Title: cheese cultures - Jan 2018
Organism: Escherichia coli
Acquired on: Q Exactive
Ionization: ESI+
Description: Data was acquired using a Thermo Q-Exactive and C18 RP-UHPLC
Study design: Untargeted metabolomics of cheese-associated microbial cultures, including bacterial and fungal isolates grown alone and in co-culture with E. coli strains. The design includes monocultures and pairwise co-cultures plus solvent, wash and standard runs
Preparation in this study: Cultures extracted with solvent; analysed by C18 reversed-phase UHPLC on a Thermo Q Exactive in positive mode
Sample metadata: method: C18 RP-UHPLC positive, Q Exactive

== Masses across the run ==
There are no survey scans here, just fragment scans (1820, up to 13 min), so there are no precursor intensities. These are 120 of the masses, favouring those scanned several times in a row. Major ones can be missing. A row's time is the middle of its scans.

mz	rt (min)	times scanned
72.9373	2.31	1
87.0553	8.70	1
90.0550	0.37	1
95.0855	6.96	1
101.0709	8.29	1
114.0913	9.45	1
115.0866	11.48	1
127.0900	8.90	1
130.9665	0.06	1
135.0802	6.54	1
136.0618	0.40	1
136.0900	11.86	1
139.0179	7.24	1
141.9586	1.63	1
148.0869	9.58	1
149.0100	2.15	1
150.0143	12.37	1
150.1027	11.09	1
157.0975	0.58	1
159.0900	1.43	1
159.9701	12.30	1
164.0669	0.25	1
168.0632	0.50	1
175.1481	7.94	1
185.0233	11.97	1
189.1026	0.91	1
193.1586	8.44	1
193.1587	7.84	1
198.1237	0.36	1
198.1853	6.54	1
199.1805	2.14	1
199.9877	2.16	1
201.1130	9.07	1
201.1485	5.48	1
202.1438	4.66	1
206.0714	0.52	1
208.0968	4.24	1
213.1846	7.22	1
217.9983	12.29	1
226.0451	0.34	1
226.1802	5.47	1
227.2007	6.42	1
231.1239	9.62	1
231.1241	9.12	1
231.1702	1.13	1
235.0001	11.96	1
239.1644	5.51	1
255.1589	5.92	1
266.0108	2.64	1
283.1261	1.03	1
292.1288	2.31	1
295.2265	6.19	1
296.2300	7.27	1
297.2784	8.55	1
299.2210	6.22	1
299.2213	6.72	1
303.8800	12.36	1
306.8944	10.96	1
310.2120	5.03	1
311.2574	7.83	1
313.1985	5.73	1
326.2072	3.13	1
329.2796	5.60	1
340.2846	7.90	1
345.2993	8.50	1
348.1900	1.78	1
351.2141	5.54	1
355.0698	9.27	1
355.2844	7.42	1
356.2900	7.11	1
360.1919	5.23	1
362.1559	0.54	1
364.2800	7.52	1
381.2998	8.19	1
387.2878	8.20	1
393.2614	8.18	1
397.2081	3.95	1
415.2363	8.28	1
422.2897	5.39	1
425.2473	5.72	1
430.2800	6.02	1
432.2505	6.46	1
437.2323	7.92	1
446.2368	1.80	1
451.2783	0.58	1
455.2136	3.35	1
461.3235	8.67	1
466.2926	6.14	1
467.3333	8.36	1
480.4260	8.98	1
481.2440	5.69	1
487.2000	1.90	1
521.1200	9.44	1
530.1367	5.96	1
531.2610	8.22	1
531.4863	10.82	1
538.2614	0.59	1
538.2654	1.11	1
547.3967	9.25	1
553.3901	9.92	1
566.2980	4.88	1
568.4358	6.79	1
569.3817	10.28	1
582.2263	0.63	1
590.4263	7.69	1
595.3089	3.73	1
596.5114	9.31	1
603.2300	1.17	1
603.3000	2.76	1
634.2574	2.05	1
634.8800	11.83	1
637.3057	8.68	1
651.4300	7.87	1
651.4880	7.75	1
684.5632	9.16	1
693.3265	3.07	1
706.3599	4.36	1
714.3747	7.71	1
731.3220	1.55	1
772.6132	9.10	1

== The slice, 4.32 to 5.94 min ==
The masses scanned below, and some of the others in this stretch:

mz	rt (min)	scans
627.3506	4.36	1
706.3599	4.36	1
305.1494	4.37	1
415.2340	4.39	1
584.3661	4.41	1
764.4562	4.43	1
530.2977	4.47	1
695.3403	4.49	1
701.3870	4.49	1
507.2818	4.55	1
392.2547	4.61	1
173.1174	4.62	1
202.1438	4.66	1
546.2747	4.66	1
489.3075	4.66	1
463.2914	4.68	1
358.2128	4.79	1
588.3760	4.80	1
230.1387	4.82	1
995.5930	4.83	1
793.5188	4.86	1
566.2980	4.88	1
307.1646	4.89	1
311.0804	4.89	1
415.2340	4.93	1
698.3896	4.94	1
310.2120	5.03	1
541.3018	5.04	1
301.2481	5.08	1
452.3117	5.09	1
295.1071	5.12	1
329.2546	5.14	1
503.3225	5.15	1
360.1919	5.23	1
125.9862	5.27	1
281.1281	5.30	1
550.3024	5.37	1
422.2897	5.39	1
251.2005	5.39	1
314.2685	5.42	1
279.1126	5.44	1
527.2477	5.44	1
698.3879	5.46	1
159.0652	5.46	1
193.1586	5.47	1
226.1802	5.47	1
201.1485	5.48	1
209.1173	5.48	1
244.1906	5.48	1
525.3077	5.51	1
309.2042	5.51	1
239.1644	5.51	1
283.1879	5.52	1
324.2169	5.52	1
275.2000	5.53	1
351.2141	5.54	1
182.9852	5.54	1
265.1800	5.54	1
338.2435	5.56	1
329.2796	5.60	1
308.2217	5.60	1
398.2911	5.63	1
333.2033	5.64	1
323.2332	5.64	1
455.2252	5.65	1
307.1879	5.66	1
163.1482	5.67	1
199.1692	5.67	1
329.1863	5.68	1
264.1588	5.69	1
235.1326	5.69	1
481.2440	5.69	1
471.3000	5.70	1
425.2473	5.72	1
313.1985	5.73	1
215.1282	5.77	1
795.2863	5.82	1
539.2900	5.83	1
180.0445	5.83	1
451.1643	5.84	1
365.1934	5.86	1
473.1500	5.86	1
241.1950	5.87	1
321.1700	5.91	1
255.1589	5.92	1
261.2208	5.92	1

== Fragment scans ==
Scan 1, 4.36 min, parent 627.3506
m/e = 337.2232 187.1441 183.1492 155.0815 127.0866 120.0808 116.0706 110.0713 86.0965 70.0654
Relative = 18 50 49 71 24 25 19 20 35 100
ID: Ion C32H47N6O7+, likely [M+H]+ of C32H46N6O7; structure open. (p = 0.97). Class: Polypeptides.
Peak formulas, by exact mass: 70.0654 = C4H8N+ | 86.0965 = C5H12N+ | 110.0713 = C5H8N3+ | 116.0706 = C5H10NO2+ | 120.0808 = C8H10N+ | 127.0866 = C6H11N2O+ | 155.0815 = C7H11N2O2+ | 183.1492 = C10H19N2O+ | 187.1441 = C9H19N2O2+
Structure candidates for C32H46N6O7 [M+H]+, most likely first: CC(C)CC(NC(=O)C1CCCN1C(=O)CNC(=O)C1CCCN1C(=O)C(N)Cc1ccccc1)C(=O)N1CCCC1C(=O)O (in silico) (0.07) | CCC(C)C(NC(=O)C1CCCN1C(=O)CNC(=O)C1CCCN1C(=O)C(N)Cc1ccccc1)C(=O)N1CCCC1C(=O)O (in silico) (0.03) | other (0.90)

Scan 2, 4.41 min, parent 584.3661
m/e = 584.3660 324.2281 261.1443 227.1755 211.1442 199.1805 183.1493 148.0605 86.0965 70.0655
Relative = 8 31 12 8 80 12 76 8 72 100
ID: Ion C28H50N5O8+, likely [M+H]+ of C28H49N5O8; structure open. (p = 1.00).
Peak formulas, by exact mass: 70.0655 = C4H8N+ | 86.0965 = C5H12N+ | 148.0605 = C5H10NO4+ | 183.1493 = C10H19N2O+ | 199.1805 = C11H23N2O+ | 211.1442 = C11H19N2O2+ | 227.1755 = C12H23N2O2+ | 261.1443 = C11H21N2O5+ | 324.2281 = C17H30N3O3+ | 584.3660 = C28H50N5O8+ precursor

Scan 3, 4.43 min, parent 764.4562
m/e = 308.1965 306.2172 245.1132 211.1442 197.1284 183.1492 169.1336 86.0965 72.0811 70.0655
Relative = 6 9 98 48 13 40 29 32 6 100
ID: Ion C37H62N7O10+, likely [M+H]+ of C37H61N7O10; structure open. (p = 0.93). Class: Polypeptides.
Peak formulas, by exact mass: 70.0655 = C4H8N+ | 72.0811 = C4H10N+ | 86.0965 = C5H12N+ | 169.1336 = C9H17N2O+ | 183.1492 = C10H19N2O+ | 197.1284 = C10H17N2O2+ | 211.1442 = C11H19N2O2+ | 245.1132 = C10H17N2O5+ | 306.2172 = C17H28N3O2+ | 308.1965 = C16H26N3O3+

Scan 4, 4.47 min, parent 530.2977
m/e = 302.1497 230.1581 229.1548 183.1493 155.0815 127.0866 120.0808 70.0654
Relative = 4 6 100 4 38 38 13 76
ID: Ion C27H40N5O6+, likely [M+H]+ of C27H39N5O6; structure open. (p = 1.00). Class: Polypeptides.
Peak formulas, by exact mass: 70.0654 = C4H8N+ | 120.0808 = C8H10N+ | 127.0866 = C6H11N2O+ | 155.0815 = C7H11N2O2+ | 183.1493 = C10H19N2O+ | 229.1548 = C11H21N2O3+ | 302.1497 = C16H20N3O3+
Structure candidates for C27H39N5O6 [M+H]+, most likely first: CCC(C)C(NC(=O)C1CCCN1C(=O)C(Cc1ccccc1)NC(=O)C1CCCN1C(=O)CN)C(=O)O (0.49) | CC(C)CC(NC(=O)C1CCCN1C(=O)C(Cc1ccccc1)NC(=O)C1CCCN1C(=O)CN)C(=O)O (0.21) | other (0.30)

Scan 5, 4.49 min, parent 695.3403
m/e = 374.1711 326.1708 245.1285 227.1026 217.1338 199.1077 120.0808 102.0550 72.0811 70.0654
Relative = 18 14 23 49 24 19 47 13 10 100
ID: Ion C35H47N6O9+, likely [M+H]+ of C35H46N6O9; structure open. (p = 0.97). Class: Polypeptides.
Peak formulas, by exact mass: 70.0654 = C4H8N+ | 72.0811 = C4H10N+ | 102.0550 = C4H8NO2+ | 120.0808 = C8H10N+ | 199.1077 = C9H15N2O3+ | 217.1338 = C13H17N2O+ | 227.1026 = C10H15N2O4+ | 245.1285 = C14H17N2O2+ | 326.1708 = C15H24N3O5+ | 374.1711 = C19H24N3O5+
Structure candidates for C35H46N6O9 [M+H]+, most likely first: CC(C)C(NC(=O)C(CCC(=O)O)NC(=O)C1CCCN1C(=O)C(N)Cc1ccccc1)C(=O)NC(Cc1ccccc1)C(=O)NCC(=O)O (in silico) (0.20) | other (0.80)

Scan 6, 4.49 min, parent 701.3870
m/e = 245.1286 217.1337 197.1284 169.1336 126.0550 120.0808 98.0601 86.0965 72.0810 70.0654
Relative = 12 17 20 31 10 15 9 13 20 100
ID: Ion C35H53N6O9+, likely [M+H]+ of C35H52N6O9; structure open. (p = 0.98). Class: Polypeptides.
Peak formulas, by exact mass: 70.0654 = C4H8N+ | 72.0810 = C4H10N+ | 86.0965 = C5H12N+ | 98.0601 = C5H8NO+ | 120.0808 = C8H10N+ | 126.0550 = C6H8NO2+ | 169.1336 = C9H17N2O+ | 197.1284 = C10H17N2O2+ | 217.1337 = C13H17N2O+ | 245.1286 = C14H17N2O2+
Structure candidates for C35H52N6O9 [M+H]+, most likely first: CC(C)CC(NC(=O)C(Cc1ccccc1)NC(=O)C1CCCN1C(=O)C1CCCN1C(=O)C(N)C(C)C)C(=O)NC(CCC(=O)O)C(=O)O (in silico) (0.07) | CCC(C)C(NC(=O)C(Cc1ccccc1)NC(=O)C1CCCN1C(=O)C1CCCN1C(=O)C(N)C(C)C)C(=O)NC(CCC(=O)O)C(=O)O (in silico) (0.04) | other (0.89)

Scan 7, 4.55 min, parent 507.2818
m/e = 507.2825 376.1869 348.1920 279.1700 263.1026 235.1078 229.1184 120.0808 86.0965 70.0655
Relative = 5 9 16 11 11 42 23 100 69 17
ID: Ion C25H39N4O7+, likely [M+H]+ of C25H38N4O7; structure open. (p = 0.99). Class: Polypeptides.
Peak formulas, by exact mass: 70.0655 = C4H8N+ | 86.0965 = C5H12N+ | 120.0808 = C8H10N+ | 229.1184 = C10H17N2O4+ | 235.1078 = C12H15N2O3+ | 263.1026 = C13H15N2O4+ | 279.1700 = C15H23N2O3+ | 348.1920 = C18H26N3O4+ | 376.1869 = C19H26N3O5+ | 507.2825 = C25H39N4O7+ precursor

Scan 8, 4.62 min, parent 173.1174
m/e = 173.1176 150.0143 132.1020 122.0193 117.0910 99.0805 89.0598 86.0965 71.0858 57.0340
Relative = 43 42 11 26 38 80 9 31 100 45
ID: Fragments with one fitting formula: 132.1020 C6H14NO2+, 117.0910 C6H13O2+, 99.0805 C6H11O+, 89.0598 C4H9O2+, 71.0858 C5H11+, 57.0340 C3H5O+. No confident formula. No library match.

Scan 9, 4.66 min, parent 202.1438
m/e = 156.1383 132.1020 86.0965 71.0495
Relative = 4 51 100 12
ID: Ion C10H20NO3+, likely [M+H]+ of C10H19NO3; structure open. (p = 1.00). Class: Carboxylic acids and derivatives.
Peak formulas, by exact mass: 71.0495 = C4H7O+ | 86.0965 = C5H12N+ | 132.1020 = C6H14NO2+ (C4H6O lost) | 156.1383 = C9H18NO+ (CH2O2 lost)

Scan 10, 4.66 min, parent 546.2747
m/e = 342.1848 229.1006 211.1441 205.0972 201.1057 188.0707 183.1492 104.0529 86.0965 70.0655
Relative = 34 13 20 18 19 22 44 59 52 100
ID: Ion C27H40N5O5S+, likely [M+H]+ of C27H39N5O5S; structure open. (p = 1.00).
Peak formulas, by exact mass: 70.0655 = C4H8N+ | 86.0965 = C5H12N+ | 104.0529 = C4H10NS+ | 183.1492 = C10H19N2O+ | 188.0707 = C11H10NO2+ | 201.1057 = C9H17N2OS+ | 205.0972 = C11H13N2O2+ | 211.1441 = C11H19N2O2+
Structure candidates for C27H39N5O5S [M+H]+, most likely first: CSCCC(N)C(=O)N1CCCC1C(=O)NC(CC(C)C)C(=O)NC(Cc1c[nH]c2ccccc12)C(=O)O (in silico) (0.08) | CCC(C)C(NC(=O)C1CCCN1C(=O)C(N)CCSC)C(=O)NC(Cc1c[nH]c2ccccc12)C(=O)O (in silico) (0.06) | other (0.86)

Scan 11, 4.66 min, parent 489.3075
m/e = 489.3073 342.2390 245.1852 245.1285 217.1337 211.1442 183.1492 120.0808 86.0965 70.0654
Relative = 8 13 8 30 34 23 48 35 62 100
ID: Ion C26H41N4O5+, likely [M+H]+ of C26H40N4O5; structure open. (p = 0.99). Class: Polypeptides.
Peak formulas, by exact mass: 70.0654 = C4H8N+ | 86.0965 = C5H12N+ | 120.0808 = C8H10N+ | 183.1492 = C10H19N2O+ | 211.1442 = C11H19N2O2+ | 217.1337 = C13H17N2O+ | 245.1285 = C14H17N2O2+ | 245.1852 = C12H25N2O3+ | 342.2390 = C17H32N3O4+ | 489.3073 = C26H41N4O5+ precursor
Structure candidates for C26H40N4O5 [M+H]+, most likely first: CCC(C)C(NC(=O)C(NC(=O)C1CCCN1C(=O)C(N)Cc1ccccc1)C(C)CC)C(=O)O (in silico) (0.08) | CCC(C)C(NC(=O)C1CCCN1C(=O)C(N)Cc1ccccc1)C(=O)NC(CC(C)C)C(=O)O (in silico) (0.04) | CCC(C)C(NC(=O)C(CC(C)C)NC(=O)C1CCCN1C(=O)C(N)Cc1ccccc1)C(=O)O (in silico) (0.03) | other (0.85)

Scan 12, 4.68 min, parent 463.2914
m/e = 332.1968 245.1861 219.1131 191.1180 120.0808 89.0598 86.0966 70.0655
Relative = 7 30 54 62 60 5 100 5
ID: Ion C24H39N4O5+, likely [M+H]+ of C24H38N4O5; structure open. (p = 1.00). Class: Polypeptides.
Peak formulas, by exact mass: 70.0655 = C4H8N+ | 86.0966 = C5H12N+ | 120.0808 = C8H10N+ | 191.1180 = C11H15N2O+ | 219.1131 = C12H15N2O2+ | 245.1861 = C12H25N2O3+ | 332.1968 = C18H26N3O3+
Structure candidates for C24H38N4O5 [M+H]+, most likely first: CC(C)CC(NC(=O)C(CC(C)C)NC(=O)C(Cc1ccccc1)NC(=O)C(C)N)C(=O)O (in silico) (0.14) | CCC(C)C(NC(=O)C(CC(C)C)NC(=O)C(Cc1ccccc1)NC(=O)C(C)N)C(=O)O (in silico) (0.04) | other (0.82)

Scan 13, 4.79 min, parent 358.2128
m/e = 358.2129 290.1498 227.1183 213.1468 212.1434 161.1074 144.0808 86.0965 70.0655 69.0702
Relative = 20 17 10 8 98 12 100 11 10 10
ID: The ion is C20H28N3O3+. (p = 1.00). Class: Carboxylic acids and derivatives.
Peak formulas, by exact mass: 69.0702 = C5H9+ | 70.0655 = C4H8N+ | 86.0965 = C5H12N+ | 144.0808 = C10H10N+ | 161.1074 = C10H13N2+ | 212.1434 = C15H18N+ | 227.1183 = C14H15N2O+ | 290.1498 = C15H20N3O3+ (C5H8 lost) | 358.2129 = C20H28N3O3+ precursor

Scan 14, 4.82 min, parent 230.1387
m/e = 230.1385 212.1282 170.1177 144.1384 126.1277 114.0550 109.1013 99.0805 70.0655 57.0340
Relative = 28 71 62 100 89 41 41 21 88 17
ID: The ion is C11H20NO4+. (p = 0.99).
Peak formulas, by exact mass: 57.0340 = C3H5O+ | 70.0655 = C4H8N+ | 99.0805 = C6H11O+ | 109.1013 = C8H13+ | 114.0550 = C5H8NO2+ | 126.1277 = C8H16N+ | 144.1384 = C8H18NO+ (C3H2O3 lost) | 170.1177 = C9H16NO2+ (C2H4O2 lost) | 212.1282 = C11H18NO3+ (H2O lost) | 230.1385 = C11H20NO4+ precursor

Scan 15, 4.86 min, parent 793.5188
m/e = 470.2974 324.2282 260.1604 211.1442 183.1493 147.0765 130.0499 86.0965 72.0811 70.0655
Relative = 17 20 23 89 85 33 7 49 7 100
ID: Ion C39H69N8O9+, likely [M+H]+ of C39H68N8O9; structure open. (p = 0.93). Class: Polypeptides.
Peak formulas, by exact mass: 70.0655 = C4H8N+ | 72.0811 = C4H10N+ | 86.0965 = C5H12N+ | 130.0499 = C5H8NO3+ | 147.0765 = C5H11N2O3+ | 183.1493 = C10H19N2O+ | 211.1442 = C11H19N2O2+ | 260.1604 = C11H22N3O4+ | 324.2282 = C17H30N3O3+ | 470.2974 = C22H40N5O6+

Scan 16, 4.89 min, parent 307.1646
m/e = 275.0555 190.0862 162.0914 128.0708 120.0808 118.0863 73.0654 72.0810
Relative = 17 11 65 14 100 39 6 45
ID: Ion C16H23N2O4+, likely [M+H]+ of C16H22N2O4; structure open. (p = 0.98). Class: Carboxylic acids and derivatives.
Peak formulas, by exact mass: 72.0810 = C4H10N+ | 73.0654 = C4H9O+ | 118.0863 = C5H12NO2+ | 120.0808 = C8H10N+ | 128.0708 = C6H10NO2+ | 162.0914 = C10H12NO+ | 190.0862 = C11H12NO2+

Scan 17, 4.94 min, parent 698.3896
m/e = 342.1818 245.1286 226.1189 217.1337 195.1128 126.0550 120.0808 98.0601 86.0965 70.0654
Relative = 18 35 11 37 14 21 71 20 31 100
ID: Ion C35H52N7O8+, likely [M+H]+ of C35H51N7O8; structure open. (p = 0.92). Class: Polypeptides.
Peak formulas, by exact mass: 70.0654 = C4H8N+ | 86.0965 = C5H12N+ | 98.0601 = C5H8NO+ | 120.0808 = C8H10N+ | 126.0550 = C6H8NO2+ | 195.1128 = C10H15N2O2+ | 217.1337 = C13H17N2O+ | 226.1189 = C10H16N3O3+ | 245.1286 = C14H17N2O2+ | 342.1818 = C19H24N3O3+
Structure candidates for C35H51N7O8 [M+H]+, most likely first: CC(C)CC(NC(=O)C(Cc1ccccc1)NC(=O)C1CCCN1C(=O)C1CCCN1)C(=O)NC(CCC(N)=O)C(=O)N1CCCC1C(=O)O (in silico) (0.11) | CCC(C)C(NC(=O)C(Cc1ccccc1)NC(=O)C1CCCN1C(=O)C1CCCN1)C(=O)NC(CCC(N)=O)C(=O)N1CCCC1C(=O)O (in silico) (0.04) | other (0.85)

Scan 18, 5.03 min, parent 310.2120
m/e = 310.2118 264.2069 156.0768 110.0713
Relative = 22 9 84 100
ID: C10:0 N-Acyl Histidine, C16H27N3O3, [M+H]+, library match (level 2). SMILES CCCCCCCCCC(=O)NC(Cc1c[nH]cn1)C(=O)O The isomer His-C10:0 (CCCCCCCCCC(=O)NC(Cc1ncc[nH]1)C(=O)O) fits about as well.
Peak formulas, by exact mass: 110.0713 = C5H8N3+ | 156.0768 = C6H10N3O2+ | 264.2069 = C15H26N3O+ (CH2O2 lost) | 310.2118 = C16H28N3O3+ precursor

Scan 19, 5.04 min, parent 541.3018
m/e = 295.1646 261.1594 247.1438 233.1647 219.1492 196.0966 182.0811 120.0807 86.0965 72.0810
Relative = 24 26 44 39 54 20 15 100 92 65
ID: Ion C29H41N4O6+, likely [M+H]+ of C29H40N4O6; structure open. (p = 0.99).
Peak formulas, by exact mass: 72.0810 = C4H10N+ | 86.0965 = C5H12N+ | 120.0807 = C8H10N+ | 182.0811 = C9H12NO3+ | 196.0966 = C10H14NO3+ | 219.1492 = C13H19N2O+ | 233.1647 = C14H21N2O+ | 247.1438 = C14H19N2O2+ | 261.1594 = C15H21N2O2+ | 295.1646 = C15H23N2O4+
Structure candidates for C29H40N4O6 [M+H]+, most likely first: CCC(C)C(N)C(=O)NC(Cc1ccccc1)C(=O)NC(C(=O)NC(Cc1ccc(O)cc1)C(=O)O)C(C)C (in silico) (0.17) | other (0.83)

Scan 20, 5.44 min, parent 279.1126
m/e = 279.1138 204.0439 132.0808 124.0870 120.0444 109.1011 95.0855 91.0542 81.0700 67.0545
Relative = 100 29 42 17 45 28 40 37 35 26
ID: Tentatively 3-benzylidene-4-methyl-1H-1,4-benzodiazepine-2,5-dione, CN1C(=O)c2ccccc2NC(=O)C1=Cc1ccccc1 or a related isomer (C17H14N2O2, [M+H]+). (p = 0.56).
Peak formulas, by exact mass: 67.0545 = C5H7+ | 81.0700 = C6H9+ | 91.0542 = C7H7+ | 120.0444 = C7H6NO+ | 132.0808 = C9H10N+ | 279.1138 = C17H15N2O2+ precursor
Structure candidates for C17H14N2O2 [M+H]+, most likely first: 3-benzylidene-4-methyl-1H-1,4-benzodiazepine-2,5-dione, CN1C(=O)c2ccccc2NC(=O)C1=Cc1ccccc1 (0.45) | other (0.55)

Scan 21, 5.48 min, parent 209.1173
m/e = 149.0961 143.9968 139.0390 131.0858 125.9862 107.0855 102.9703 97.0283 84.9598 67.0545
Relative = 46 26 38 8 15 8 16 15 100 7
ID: Tentative composition C12H17O3+. Some main peaks are unassigned, so the spectrum may be mixed.

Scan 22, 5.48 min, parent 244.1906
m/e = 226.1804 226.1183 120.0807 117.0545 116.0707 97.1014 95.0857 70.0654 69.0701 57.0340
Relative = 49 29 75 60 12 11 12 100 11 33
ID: Ion C13H26NO3+, likely [M+H]+ of C13H25NO3; structure open. (p = 0.82).
Peak formulas, by exact mass: 57.0340 = C3H5O+ | 69.0701 = C5H9+ | 70.0654 = C4H8N+ | 95.0857 = C7H11+ | 97.1014 = C7H13+ | 116.0707 = C5H10NO2+ | 117.0545 = C5H9O3+ | 120.0807 = C8H10N+ | 226.1804 = C13H24NO2+ (H2O lost)

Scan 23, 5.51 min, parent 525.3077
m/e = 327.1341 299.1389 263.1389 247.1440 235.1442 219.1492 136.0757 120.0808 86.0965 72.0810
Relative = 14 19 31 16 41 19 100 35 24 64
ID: Tentative composition C29H41N4O5+. (p = 0.51).
Peak formulas, by exact mass: 72.0810 = C4H10N+ | 86.0965 = C5H12N+ | 120.0808 = C8H10N+ | 136.0757 = C8H10NO+ | 219.1492 = C13H19N2O+ | 235.1442 = C13H19N2O2+ | 247.1440 = C14H19N2O2+ | 263.1389 = C14H19N2O3+ | 299.1389 = C17H19N2O3+ | 327.1341 = C18H19N2O4+

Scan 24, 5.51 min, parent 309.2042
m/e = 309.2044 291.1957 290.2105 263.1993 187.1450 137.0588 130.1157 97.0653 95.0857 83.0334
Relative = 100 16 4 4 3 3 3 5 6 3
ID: Tentative composition C18H29O4+. This scan alone may not settle the call. (p = 0.72).
Peak formulas, by exact mass: 95.0857 = C7H11+ | 97.0653 = C6H9O+ | 137.0588 = C8H9O2+ | 291.1957 = C18H27O3+ (H2O lost) | 309.2044 = C18H29O4+ precursor

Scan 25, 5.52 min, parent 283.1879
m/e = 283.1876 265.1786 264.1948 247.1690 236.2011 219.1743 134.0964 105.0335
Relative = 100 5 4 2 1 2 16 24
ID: Losses from the precursor: H2O to 265.1786. Fragments with one fitting formula: 134.0964 C9H12N+. No confident formula. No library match.

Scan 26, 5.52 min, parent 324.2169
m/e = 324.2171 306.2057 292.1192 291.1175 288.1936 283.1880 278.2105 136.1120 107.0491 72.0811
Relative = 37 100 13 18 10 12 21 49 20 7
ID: Ion C18H30NO4+, likely [M+H]+ of C18H29NO4; structure open. (p = 0.84).
Peak formulas, by exact mass: 72.0811 = C4H10N+ | 107.0491 = C7H7O+ | 136.1120 = C9H14N+ | 278.2105 = C17H28NO2+ (CH2O2 lost) | 306.2057 = C18H28NO3+ (H2O lost) | 324.2171 = C18H30NO4+ precursor

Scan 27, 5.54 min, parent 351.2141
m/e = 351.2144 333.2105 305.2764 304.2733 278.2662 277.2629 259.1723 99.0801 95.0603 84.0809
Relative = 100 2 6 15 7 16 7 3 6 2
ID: Fragments with one fitting formula: 95.0603 C5H7N2+, 84.0809 C5H10N+. No confident formula. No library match.

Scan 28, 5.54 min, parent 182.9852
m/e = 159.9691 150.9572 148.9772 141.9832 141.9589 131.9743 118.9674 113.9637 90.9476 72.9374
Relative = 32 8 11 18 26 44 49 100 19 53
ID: Likely inorganic or metal-containing ion. (p = 0.80)

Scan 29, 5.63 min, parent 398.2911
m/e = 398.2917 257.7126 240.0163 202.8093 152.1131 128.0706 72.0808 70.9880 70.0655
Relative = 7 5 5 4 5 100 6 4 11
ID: Fragments with one fitting formula: 128.0706 C6H10NO2+, 72.0808 C4H10N+, 70.0655 C4H8N+. Tentative formulas, best first: C22H40NO5+, score 0.33. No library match.

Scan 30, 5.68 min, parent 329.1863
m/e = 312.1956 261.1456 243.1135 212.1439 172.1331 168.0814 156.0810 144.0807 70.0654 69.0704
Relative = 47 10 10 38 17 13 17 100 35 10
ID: Tentative composition C19H25N2O3+. (p = 0.51).
Peak formulas, by exact mass: 69.0704 = C5H9+ | 70.0654 = C4H8N+ | 144.0807 = C10H10N+ | 156.0810 = C11H10N+ | 168.0814 = C12H10N+ | 172.1331 = C9H18NO2+ | 212.1439 = C15H18N+ | 243.1135 = C14H15N2O2+ (C5H10O lost)

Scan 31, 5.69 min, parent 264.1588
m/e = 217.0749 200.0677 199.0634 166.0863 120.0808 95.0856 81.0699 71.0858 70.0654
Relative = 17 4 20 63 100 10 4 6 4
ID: [M+H]+ of C15H21NO3; best candidate, uncertain: Phe-C6:0, CCCCCC(=O)NC(Cc1ccccc1)C(=O)O. (p = 0.56). Class: Carboxylic acids and derivatives.
Peak formulas, by exact mass: 70.0654 = C4H8N+ | 71.0858 = C5H11+ | 81.0699 = C6H9+ | 95.0856 = C7H11+ | 120.0808 = C8H10N+ | 166.0863 = C9H12NO2+ (C6H10O lost)
Structure candidates for C15H21NO3 [M+H]+, most likely first: Phe-C6:0, CCCCCC(=O)NC(Cc1ccccc1)C(=O)O (0.56) | 2-(4-methylpentanoylamino)-3-phenylpropanoic acid, CC(C)CCC(=O)NC(Cc1ccccc1)C(=O)O (0.06) | other (0.38)

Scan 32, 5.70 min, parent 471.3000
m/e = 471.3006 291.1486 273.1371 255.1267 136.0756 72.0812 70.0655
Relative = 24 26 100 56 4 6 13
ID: Fragments with one fitting formula: 72.0812 C4H10N+, 70.0655 C4H8N+. No confident formula. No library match.

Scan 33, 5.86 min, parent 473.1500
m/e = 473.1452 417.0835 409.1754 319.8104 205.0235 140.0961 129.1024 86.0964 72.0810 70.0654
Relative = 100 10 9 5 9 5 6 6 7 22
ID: Fragments with one fitting formula: 129.1024 C6H13N2O+, 86.0964 C5H12N+, 72.0810 C4H10N+, 70.0654 C4H8N+. Possible markers: 86.0964 (leucine or isoleucine immonium), 70.0654 (proline immonium). No confident formula. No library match.

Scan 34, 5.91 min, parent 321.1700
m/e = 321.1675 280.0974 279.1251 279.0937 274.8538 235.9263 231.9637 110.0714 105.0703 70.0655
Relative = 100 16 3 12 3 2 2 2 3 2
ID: Fragments with one fitting formula: 110.0714 C5H8N3+, 105.0703 C8H9+, 70.0655 C4H8N+. Possible markers: 70.0655 (proline immonium). No confident formula. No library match.

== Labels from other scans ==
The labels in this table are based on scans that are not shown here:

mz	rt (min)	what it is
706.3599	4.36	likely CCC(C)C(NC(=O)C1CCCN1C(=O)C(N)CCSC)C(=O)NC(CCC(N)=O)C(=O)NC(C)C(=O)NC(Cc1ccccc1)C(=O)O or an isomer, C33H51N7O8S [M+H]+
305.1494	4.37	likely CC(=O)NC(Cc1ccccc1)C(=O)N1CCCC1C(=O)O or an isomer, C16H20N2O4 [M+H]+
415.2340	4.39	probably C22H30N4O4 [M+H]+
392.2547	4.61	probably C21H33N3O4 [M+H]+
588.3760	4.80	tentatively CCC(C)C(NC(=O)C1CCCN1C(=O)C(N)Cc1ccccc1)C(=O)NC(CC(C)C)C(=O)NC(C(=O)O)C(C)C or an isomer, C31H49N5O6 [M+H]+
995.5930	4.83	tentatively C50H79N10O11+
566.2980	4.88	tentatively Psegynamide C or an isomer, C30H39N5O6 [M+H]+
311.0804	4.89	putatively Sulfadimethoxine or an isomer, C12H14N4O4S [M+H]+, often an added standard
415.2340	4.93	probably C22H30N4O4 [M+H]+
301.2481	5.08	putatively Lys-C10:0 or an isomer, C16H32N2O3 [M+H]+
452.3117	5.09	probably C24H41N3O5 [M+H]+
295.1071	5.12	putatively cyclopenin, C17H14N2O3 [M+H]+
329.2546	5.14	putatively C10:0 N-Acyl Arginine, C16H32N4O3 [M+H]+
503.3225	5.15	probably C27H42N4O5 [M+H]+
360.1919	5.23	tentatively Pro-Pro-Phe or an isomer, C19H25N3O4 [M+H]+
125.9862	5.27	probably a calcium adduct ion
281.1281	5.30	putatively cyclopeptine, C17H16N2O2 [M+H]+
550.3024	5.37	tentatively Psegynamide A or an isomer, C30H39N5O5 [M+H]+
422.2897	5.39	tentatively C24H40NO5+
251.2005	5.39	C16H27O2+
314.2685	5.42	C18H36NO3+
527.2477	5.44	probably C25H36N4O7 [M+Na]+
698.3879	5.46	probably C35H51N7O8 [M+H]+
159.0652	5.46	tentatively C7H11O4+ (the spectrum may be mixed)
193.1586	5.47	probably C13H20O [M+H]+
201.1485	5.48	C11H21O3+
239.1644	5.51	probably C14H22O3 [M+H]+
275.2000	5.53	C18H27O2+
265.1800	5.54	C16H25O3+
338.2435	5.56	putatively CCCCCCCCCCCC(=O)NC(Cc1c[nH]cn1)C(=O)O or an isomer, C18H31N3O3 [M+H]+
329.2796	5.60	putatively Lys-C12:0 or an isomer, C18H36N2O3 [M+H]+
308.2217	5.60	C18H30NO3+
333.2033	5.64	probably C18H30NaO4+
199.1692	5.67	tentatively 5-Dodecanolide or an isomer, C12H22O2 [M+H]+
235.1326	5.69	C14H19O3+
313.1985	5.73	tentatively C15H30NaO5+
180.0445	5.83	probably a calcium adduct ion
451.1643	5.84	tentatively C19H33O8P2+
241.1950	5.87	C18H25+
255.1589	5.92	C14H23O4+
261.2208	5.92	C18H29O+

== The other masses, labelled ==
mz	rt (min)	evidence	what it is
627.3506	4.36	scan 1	probably C32H46N6O7 [M+H]+
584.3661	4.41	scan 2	probably C28H49N5O8 [M+H]+
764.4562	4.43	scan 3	probably C37H61N7O10 [M+H]+
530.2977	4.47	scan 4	probably C27H39N5O6 [M+H]+
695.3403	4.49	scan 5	probably C35H46N6O9 [M+H]+
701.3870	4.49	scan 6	probably C35H52N6O9 [M+H]+
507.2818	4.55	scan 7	probably C25H38N4O7 [M+H]+
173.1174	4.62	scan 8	unknown
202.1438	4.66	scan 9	probably C10H19NO3 [M+H]+
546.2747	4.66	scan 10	probably C27H39N5O5S [M+H]+
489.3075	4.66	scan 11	probably C26H40N4O5 [M+H]+
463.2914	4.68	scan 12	probably C24H38N4O5 [M+H]+
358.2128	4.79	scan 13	C20H28N3O3+
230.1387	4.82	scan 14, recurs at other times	C11H20NO4+ (perhaps background, or a peak's tail)
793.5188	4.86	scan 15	probably C39H68N8O9 [M+H]+
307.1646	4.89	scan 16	probably C16H22N2O4 [M+H]+
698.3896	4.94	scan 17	probably C35H51N7O8 [M+H]+
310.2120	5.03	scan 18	putatively C10:0 N-Acyl Histidine or an isomer, C16H27N3O3 [M+H]+
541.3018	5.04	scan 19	probably C29H40N4O6 [M+H]+
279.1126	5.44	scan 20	tentatively 3-benzylidene-4-methyl-1H-1,4-benzodiazepine-2,5-dione or an isomer, C17H14N2O2 [M+H]+
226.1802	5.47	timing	probably [M+H-H2O]+ of the molecule that gives 244.1906 (C13H25NO3)
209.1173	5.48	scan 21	tentatively C12H17O3+ (the spectrum may be mixed)
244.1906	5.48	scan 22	probably C13H25NO3 [M+H]+
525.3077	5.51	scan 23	tentatively C29H41N4O5+
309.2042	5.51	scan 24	tentatively C18H29O4+
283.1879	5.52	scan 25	unknown
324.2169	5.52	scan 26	probably C18H29NO4 [M+H]+
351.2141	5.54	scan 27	unknown
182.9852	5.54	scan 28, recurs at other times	probably an inorganic or metal-containing ion (perhaps background, or a peak's tail)
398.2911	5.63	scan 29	unknown
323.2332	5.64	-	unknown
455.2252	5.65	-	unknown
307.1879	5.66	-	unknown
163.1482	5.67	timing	probably [M+H-2H2O]+ of the molecule that gives 199.1692 (tentatively 5-Dodecanolide or an isomer)
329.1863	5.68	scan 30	tentatively C19H25N2O3+
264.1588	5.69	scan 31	tentatively Phe-C6:0, C15H21NO3 [M+H]+
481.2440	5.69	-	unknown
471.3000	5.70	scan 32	unknown
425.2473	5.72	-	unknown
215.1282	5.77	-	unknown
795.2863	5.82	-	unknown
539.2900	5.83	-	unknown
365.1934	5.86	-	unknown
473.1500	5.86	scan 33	unknown
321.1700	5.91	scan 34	unknown

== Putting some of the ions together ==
- At 5.48 min, 2 masses probably come from one molecule, C13H25NO3: 244.1906 [M+H]+ and 226.1802 [M+H-H2O]+.
- At 5.67 min, 2 masses probably come from one molecule, tentatively 5-Dodecanolide or an isomer (C12H22O2): 199.1692 [M+H]+ and 163.1482 [M+H-2H2O]+.